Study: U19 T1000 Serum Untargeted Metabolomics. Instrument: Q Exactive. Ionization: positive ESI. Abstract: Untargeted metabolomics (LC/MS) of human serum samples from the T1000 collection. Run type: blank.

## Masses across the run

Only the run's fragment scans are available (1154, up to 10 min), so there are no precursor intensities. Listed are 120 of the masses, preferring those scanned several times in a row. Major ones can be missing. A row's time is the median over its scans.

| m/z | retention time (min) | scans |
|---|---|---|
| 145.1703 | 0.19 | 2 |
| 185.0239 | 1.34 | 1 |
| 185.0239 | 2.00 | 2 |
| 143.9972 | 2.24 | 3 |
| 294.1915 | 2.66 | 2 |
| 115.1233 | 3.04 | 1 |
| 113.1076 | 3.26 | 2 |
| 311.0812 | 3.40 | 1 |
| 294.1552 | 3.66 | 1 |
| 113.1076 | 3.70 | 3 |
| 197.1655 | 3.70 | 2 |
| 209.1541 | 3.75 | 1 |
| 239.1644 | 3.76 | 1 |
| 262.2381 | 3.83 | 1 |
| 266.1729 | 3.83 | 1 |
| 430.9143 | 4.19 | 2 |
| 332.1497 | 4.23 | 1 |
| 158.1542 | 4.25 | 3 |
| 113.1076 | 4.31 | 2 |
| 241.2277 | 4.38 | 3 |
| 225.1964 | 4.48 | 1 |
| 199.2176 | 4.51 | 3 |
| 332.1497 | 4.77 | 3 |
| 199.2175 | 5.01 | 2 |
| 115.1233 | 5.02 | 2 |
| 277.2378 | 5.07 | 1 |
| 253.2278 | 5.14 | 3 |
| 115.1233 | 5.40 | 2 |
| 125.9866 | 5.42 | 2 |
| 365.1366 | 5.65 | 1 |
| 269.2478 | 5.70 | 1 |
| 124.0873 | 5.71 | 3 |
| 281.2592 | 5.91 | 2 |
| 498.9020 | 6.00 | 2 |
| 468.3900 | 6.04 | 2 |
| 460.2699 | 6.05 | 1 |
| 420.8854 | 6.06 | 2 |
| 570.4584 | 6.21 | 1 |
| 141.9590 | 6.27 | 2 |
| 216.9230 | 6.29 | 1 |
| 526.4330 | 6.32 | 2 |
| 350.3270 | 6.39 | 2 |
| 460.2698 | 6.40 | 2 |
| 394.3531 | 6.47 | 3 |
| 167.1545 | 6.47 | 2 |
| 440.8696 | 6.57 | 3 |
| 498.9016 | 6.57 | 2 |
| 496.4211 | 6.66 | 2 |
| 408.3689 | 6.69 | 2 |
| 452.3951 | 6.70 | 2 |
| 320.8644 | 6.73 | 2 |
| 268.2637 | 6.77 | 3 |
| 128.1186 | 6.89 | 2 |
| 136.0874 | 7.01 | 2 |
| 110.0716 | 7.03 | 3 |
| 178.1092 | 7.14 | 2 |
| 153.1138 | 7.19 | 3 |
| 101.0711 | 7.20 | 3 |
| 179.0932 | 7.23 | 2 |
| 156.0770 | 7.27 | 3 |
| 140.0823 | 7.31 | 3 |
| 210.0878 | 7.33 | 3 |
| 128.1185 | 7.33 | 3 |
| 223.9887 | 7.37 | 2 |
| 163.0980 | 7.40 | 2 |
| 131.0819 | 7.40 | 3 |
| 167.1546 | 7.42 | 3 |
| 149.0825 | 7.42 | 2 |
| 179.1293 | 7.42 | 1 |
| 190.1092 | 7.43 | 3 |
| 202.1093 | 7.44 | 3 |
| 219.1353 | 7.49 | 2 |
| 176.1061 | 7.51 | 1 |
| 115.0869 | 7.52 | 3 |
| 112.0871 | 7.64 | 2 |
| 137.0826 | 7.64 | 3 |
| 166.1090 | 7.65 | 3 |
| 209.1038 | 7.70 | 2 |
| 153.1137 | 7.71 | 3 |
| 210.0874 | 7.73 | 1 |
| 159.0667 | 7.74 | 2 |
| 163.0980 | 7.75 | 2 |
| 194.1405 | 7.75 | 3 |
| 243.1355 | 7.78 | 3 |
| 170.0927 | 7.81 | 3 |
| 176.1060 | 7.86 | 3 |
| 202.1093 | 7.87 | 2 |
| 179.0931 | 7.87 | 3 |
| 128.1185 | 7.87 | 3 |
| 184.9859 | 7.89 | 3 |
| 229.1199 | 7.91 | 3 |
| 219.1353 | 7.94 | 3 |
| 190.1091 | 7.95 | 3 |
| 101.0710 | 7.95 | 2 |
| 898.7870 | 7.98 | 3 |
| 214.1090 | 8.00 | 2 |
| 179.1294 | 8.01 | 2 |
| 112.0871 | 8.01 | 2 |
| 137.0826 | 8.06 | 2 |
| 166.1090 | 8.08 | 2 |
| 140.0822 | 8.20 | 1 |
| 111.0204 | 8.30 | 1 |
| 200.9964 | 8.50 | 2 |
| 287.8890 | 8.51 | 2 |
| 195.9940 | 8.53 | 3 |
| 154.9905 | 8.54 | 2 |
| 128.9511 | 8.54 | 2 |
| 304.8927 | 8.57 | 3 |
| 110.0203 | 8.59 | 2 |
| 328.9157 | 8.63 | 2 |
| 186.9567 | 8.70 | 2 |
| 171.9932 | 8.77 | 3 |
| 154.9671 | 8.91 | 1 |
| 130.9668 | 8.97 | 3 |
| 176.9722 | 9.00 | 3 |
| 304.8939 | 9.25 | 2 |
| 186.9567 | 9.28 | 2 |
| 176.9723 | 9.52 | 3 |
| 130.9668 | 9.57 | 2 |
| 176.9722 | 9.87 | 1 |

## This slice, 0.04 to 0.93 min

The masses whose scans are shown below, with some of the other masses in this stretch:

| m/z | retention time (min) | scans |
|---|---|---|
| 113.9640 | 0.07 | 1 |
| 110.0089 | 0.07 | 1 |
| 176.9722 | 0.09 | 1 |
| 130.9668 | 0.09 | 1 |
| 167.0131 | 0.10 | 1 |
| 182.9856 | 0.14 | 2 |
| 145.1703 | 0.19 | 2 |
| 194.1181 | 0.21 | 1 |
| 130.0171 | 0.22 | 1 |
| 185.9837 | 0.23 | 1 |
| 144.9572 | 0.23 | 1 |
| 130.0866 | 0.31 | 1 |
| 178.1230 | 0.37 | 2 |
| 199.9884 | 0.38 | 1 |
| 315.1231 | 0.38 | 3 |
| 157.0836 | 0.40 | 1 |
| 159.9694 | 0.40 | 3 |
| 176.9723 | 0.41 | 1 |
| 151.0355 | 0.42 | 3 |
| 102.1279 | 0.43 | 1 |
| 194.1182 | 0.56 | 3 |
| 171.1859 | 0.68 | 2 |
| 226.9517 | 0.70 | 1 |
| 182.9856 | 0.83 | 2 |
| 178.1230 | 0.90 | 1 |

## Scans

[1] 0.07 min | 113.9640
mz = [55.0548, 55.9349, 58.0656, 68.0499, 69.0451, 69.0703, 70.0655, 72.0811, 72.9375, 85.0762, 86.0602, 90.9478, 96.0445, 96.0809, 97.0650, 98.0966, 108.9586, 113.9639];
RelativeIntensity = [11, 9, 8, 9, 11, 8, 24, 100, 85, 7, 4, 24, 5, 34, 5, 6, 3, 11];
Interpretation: Probably not a sample metabolite as such: iron adduct ion, FeC2H4NO+. This scan alone may not settle the call. Confidence 0.95.

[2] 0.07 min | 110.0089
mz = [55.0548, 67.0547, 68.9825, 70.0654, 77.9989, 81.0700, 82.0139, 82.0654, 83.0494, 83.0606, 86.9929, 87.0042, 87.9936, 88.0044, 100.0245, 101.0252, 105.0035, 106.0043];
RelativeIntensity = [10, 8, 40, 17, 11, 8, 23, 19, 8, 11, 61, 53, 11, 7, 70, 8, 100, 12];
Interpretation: Probably not a sample metabolite as such: magnesium adduct ion, MgC3H4NO2+. Confidence 0.79.

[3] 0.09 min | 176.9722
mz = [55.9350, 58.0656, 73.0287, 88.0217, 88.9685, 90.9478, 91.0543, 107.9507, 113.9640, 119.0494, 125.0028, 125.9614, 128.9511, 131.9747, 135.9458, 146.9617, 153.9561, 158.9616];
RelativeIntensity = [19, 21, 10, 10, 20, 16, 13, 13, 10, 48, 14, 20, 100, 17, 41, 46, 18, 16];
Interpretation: Likely inorganic or metal-containing ion. Confidence 0.80.

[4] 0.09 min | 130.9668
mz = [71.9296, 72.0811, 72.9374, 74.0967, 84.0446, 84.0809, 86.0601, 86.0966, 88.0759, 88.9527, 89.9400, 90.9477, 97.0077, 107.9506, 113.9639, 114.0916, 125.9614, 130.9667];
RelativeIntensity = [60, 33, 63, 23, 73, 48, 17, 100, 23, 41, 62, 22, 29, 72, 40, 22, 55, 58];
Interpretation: Probably not a sample metabolite as such: iron adduct ion, FeC2H5NO2+. Confidence 0.97.

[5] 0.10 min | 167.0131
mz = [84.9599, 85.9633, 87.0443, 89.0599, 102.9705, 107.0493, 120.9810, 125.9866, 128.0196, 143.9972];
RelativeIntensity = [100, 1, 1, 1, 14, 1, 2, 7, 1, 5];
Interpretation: Likely inorganic or metal-containing ion. Confidence 0.80.

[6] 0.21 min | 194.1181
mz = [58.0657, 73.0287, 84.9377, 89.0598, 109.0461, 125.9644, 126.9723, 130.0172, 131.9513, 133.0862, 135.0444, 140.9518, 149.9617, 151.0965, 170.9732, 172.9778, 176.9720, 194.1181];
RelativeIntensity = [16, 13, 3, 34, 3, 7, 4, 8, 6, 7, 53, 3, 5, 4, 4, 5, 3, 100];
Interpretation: Tentative composition C11H16NO2+. Confidence 0.66.
Candidates for C11H16NO2 [M]+, with the chance of each:
  (3-carboxyphenyl)methyl-trimethylazanium, C[N+](C)(C)Cc1cccc(C(=O)O)c1 (0.39)
  (4-carboxyphenyl)methyl-trimethylazanium, C[N+](C)(C)Cc1ccc(C(=O)O)cc1 (0.05)
  something else (0.56)
Annotated peaks:
  194.1181 = C11H16NO2+ precursor
  135.0444 = C8H7O2+ loss of C3H9N
  73.0287 = C3H5O2+ loss of C8H11N
  58.0657 = C3H8N+ loss of C8H8O2

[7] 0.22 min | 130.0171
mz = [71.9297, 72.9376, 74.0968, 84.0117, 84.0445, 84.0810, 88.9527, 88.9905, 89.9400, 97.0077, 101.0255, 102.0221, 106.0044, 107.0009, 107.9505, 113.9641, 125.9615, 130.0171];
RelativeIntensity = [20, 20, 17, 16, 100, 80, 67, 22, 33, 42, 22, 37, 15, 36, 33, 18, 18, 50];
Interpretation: Losses from the precursor: CO to 102.0221, CH2O2 to 84.0117. No formula scored well. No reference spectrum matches.

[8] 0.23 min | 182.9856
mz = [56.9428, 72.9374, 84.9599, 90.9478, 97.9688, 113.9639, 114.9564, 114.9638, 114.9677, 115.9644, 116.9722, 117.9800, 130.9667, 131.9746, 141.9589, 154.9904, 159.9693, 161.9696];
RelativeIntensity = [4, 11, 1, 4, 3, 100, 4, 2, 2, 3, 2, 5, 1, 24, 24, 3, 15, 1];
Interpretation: Likely inorganic or metal-containing ion. Confidence 0.80.

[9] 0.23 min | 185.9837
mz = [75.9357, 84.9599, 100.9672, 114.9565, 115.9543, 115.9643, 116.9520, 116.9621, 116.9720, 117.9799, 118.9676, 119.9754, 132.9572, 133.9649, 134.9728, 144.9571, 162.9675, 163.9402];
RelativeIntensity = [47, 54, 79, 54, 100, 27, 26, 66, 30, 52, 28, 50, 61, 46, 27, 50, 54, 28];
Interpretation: Likely inorganic or metal-containing ion. Confidence 0.80.

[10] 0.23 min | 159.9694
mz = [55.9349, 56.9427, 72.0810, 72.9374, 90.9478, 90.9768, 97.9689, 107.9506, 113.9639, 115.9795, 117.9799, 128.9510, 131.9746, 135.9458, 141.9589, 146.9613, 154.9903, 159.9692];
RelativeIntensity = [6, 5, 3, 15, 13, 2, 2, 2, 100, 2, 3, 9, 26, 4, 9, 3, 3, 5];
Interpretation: Likely inorganic or metal-containing ion. Confidence 0.80.

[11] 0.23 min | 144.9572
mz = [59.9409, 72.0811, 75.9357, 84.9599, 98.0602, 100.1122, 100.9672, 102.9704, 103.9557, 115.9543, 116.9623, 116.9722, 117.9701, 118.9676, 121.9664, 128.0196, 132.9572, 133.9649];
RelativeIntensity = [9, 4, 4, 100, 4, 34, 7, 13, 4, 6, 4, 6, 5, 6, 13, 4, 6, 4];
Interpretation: Likely inorganic or metal-containing ion. Confidence 0.80.

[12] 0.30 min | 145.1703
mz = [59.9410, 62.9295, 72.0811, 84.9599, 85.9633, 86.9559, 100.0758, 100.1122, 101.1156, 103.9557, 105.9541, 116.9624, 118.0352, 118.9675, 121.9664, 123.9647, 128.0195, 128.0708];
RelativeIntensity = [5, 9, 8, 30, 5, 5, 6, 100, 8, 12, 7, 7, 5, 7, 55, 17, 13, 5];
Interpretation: Likely formula C8H20N2 ([M+H]+, ion C8H21N2+). Much of the strong signal is not assigned to this ion.

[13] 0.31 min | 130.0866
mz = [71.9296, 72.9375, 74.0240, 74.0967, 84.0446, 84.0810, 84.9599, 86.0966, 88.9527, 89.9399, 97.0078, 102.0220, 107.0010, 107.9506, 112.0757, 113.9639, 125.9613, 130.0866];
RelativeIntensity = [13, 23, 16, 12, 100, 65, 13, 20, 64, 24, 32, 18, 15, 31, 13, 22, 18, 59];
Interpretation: Likely formula C6H11NO2 ([M+H]+, ion C6H12NO2+).

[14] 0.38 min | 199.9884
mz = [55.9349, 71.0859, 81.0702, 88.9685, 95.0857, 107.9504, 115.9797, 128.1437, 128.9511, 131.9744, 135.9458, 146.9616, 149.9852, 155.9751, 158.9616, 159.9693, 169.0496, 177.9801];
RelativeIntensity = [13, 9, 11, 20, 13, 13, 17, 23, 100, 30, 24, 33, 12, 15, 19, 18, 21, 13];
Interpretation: Likely inorganic or metal-containing ion. Confidence 0.80.

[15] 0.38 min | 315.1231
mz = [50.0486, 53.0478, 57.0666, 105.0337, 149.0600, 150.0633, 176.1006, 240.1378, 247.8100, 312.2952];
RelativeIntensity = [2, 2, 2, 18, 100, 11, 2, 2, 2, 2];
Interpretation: [M+H]+ of C18H18O5; best candidate, uncertain: Diethylene glycol dibenzoate, O=C(OCCOCCOC(=O)c1ccccc1)c1ccccc1. Confidence 0.68.
Candidates for C18H18O5 [M+H]+, with the chance of each:
  Diethylene glycol dibenzoate, O=C(OCCOCCOC(=O)c1ccccc1)c1ccccc1 (0.68)
  something else (0.32)
Annotated peaks:
  149.0600 = C9H9O2+ loss of C9H10O3
  105.0337 = C7H5O+

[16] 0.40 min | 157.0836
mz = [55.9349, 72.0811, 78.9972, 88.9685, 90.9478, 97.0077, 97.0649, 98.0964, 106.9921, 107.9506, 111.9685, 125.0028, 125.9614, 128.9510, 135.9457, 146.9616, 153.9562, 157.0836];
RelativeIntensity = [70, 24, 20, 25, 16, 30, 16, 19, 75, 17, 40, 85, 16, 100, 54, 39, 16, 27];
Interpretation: Ion formula C6H14NaO3+; adduct and structure open. This ion alone may not settle the call. Much of the strong signal is not assigned to this ion.

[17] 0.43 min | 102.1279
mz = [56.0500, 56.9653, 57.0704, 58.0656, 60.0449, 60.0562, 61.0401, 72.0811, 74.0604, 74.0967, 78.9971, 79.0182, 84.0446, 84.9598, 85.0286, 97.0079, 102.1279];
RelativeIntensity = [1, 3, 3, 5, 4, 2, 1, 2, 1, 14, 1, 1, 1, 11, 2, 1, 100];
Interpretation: Likely formula C6H15N ([M+H]+, ion C6H16N+). Confidence 0.85.
Candidates for C6H15N [M+H]+, with the chance of each:
  Triethylamine, CCN(CC)CC (0.62)
  something else (0.38)
Annotated peaks:
  102.1279 = C6H16N+ precursor
  74.0967 = C4H12N+ loss of C2H4
  72.0811 = C4H10N+ loss of C2H6
  58.0656 = C3H8N+ loss of C3H8
  57.0704 = C4H9+ loss of C2H7N

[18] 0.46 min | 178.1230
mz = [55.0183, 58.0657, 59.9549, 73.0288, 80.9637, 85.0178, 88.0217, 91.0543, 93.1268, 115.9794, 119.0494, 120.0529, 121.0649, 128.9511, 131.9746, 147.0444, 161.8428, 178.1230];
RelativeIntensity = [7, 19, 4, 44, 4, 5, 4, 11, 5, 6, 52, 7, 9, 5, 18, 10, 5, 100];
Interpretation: Tentative composition C11H16NO+. Confidence 0.86.
Candidates for C11H16NO [M]+, with the chance of each:
  (2-formylphenyl)methyl-trimethylazanium, C[N+](C)(C)Cc1ccccc1C=O (0.09)
  trimethyl(phenacyl)azanium, C[N+](C)(C)CC(=O)c1ccccc1 (0.09)
  (3-formylphenyl)methyl-trimethylazanium, C[N+](C)(C)Cc1cccc(C=O)c1 (0.05)
  [(E)-2-(4-hydroxyphenyl)ethenyl]-trimethylazanium, C[N+](C)(C)C=Cc1ccc(O)cc1 (0.03)
  something else (0.74)
Annotated peaks:
  178.1230 = C11H16NO+ precursor
  121.0649 = C8H9O+ loss of C3H7N
  119.0494 = C8H7O+ loss of C3H9N
  91.0543 = C7H7+ loss of C4H9NO
  58.0657 = C3H8N+ loss of C8H8O
  55.0183 = C3H3O+ loss of C8H13N

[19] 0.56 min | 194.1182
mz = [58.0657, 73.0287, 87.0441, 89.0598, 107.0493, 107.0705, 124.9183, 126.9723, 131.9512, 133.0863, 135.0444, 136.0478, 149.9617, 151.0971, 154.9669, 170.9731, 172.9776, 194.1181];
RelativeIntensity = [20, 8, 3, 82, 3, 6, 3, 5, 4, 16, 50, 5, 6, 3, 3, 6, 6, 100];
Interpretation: Tentative composition C11H16NO2+. Confidence 0.66.
Candidates for C11H16NO2 [M]+, with the chance of each:
  (3-carboxyphenyl)methyl-trimethylazanium, C[N+](C)(C)Cc1cccc(C(=O)O)c1 (0.39)
  (4-carboxyphenyl)methyl-trimethylazanium, C[N+](C)(C)Cc1ccc(C(=O)O)cc1 (0.05)
  something else (0.56)
Annotated peaks:
  194.1181 = C11H16NO2+ precursor
  135.0444 = C8H7O2+ loss of C3H9N
  73.0287 = C3H5O2+ loss of C8H11N
  58.0657 = C3H8N+ loss of C8H8O2

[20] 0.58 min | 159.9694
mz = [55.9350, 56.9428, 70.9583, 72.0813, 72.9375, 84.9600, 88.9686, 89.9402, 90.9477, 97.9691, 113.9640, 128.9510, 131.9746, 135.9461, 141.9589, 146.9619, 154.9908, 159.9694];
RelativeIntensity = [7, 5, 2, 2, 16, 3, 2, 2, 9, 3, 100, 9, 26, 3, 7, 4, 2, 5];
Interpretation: Likely inorganic or metal-containing ion. Confidence 0.80.

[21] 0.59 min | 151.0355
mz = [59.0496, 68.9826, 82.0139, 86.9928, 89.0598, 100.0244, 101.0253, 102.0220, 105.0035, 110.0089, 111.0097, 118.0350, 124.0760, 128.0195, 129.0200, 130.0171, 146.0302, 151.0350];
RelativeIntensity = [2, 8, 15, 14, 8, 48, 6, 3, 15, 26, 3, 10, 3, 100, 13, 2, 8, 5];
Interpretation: Probably not a sample metabolite as such: magnesium adduct ion, MgC5H7N2O2+. Confidence 0.79.

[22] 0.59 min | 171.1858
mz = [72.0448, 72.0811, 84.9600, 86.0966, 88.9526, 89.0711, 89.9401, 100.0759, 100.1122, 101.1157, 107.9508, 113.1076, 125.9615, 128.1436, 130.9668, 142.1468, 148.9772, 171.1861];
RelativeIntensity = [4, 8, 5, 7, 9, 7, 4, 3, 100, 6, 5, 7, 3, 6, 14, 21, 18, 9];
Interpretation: Likely formula C10H22N2 ([M+H]+, ion C10H23N2+). Confidence 0.87.
Candidates for C10H22N2 [M+H]+, with the chance of each:
  N,N,N',N'-tetraethylethene-1,2-diamine, CCN(C=CN(CC)CC)CC (0.17)
  something else (0.83)
Annotated peaks:
  171.1861 = C10H23N2+ precursor
  128.1436 = C8H18N+ loss of C2H5N
  113.1076 = C6H13N2+ loss of C4H10
  100.1122 = C6H14N+ loss of C4H9N
  86.0966 = C5H12N+ loss of C5H11N
  72.0811 = C4H10N+ loss of C6H13N

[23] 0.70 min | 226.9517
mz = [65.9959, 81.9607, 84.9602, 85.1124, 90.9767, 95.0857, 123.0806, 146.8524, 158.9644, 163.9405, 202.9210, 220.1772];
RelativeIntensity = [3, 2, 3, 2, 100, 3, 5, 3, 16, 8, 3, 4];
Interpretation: Likely salt cluster ion. Confidence 0.80.

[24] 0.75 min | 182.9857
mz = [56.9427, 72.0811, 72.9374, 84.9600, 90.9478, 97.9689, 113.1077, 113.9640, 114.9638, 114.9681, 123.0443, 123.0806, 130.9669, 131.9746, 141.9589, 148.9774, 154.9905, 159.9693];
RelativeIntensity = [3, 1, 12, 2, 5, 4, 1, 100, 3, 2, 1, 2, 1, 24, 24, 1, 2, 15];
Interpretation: Likely inorganic or metal-containing ion. Confidence 0.80.

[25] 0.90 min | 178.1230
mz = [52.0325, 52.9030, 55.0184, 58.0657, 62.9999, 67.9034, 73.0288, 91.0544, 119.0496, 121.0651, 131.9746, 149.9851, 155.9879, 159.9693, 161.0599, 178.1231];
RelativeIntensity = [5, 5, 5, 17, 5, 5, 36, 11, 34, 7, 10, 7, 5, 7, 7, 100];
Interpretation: Tentative composition C11H16NO+.

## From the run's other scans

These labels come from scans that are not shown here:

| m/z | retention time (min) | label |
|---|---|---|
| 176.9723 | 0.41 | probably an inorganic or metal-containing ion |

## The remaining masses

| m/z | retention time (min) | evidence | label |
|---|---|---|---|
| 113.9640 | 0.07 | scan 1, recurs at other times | probably an iron adduct ion (perhaps background, or a peak's tail) |
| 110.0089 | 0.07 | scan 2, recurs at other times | probably a magnesium adduct ion (perhaps background, or a peak's tail) |
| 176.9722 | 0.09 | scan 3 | probably an inorganic or metal-containing ion |
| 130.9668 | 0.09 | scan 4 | probably an iron adduct ion |
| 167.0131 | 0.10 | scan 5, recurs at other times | probably an inorganic or metal-containing ion (perhaps background, or a peak's tail) |
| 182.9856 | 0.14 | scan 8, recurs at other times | probably an inorganic or metal-containing ion (perhaps background, or a peak's tail) |
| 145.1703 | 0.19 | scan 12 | probably C8H20N2 [M+H]+ (the spectrum may be mixed) |
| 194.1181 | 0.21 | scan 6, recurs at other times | tentatively C11H16NO2+ (perhaps background, or a peak's tail) |
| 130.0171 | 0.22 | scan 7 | unassigned |
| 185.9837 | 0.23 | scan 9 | probably an inorganic or metal-containing ion |
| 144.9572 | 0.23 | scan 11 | probably an inorganic or metal-containing ion |
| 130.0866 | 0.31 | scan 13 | probably C6H11NO2 [M+H]+ |
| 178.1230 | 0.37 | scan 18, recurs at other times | tentatively C11H16NO+ (perhaps background, or a peak's tail) |
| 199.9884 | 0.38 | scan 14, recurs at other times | probably an inorganic or metal-containing ion (perhaps background, or a peak's tail) |
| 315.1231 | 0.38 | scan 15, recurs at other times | tentatively Diethylene glycol dibenzoate, C18H18O5 [M+H]+, usually a lab contaminant (perhaps background, or a peak's tail) |
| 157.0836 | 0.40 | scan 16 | probably C6H14NaO3+ (the spectrum may be mixed) |
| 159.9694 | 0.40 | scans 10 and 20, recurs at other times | probably an inorganic or metal-containing ion (perhaps background, or a peak's tail) |
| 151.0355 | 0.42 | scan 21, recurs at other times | probably a magnesium adduct ion (perhaps background, or a peak's tail) |
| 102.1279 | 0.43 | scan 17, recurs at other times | probably C6H15N [M+H]+ (perhaps background, or a peak's tail) |
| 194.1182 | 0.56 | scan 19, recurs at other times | tentatively C11H16NO2+ (perhaps background, or a peak's tail) |
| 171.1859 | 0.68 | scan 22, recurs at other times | probably C10H22N2 [M+H]+ (perhaps background, or a peak's tail) |
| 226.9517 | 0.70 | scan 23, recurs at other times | probably a salt cluster ion (perhaps background, or a peak's tail) |
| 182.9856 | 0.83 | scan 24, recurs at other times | probably an inorganic or metal-containing ion (perhaps background, or a peak's tail) |
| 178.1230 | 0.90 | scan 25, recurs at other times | tentatively C11H16NO+ (perhaps background, or a peak's tail) |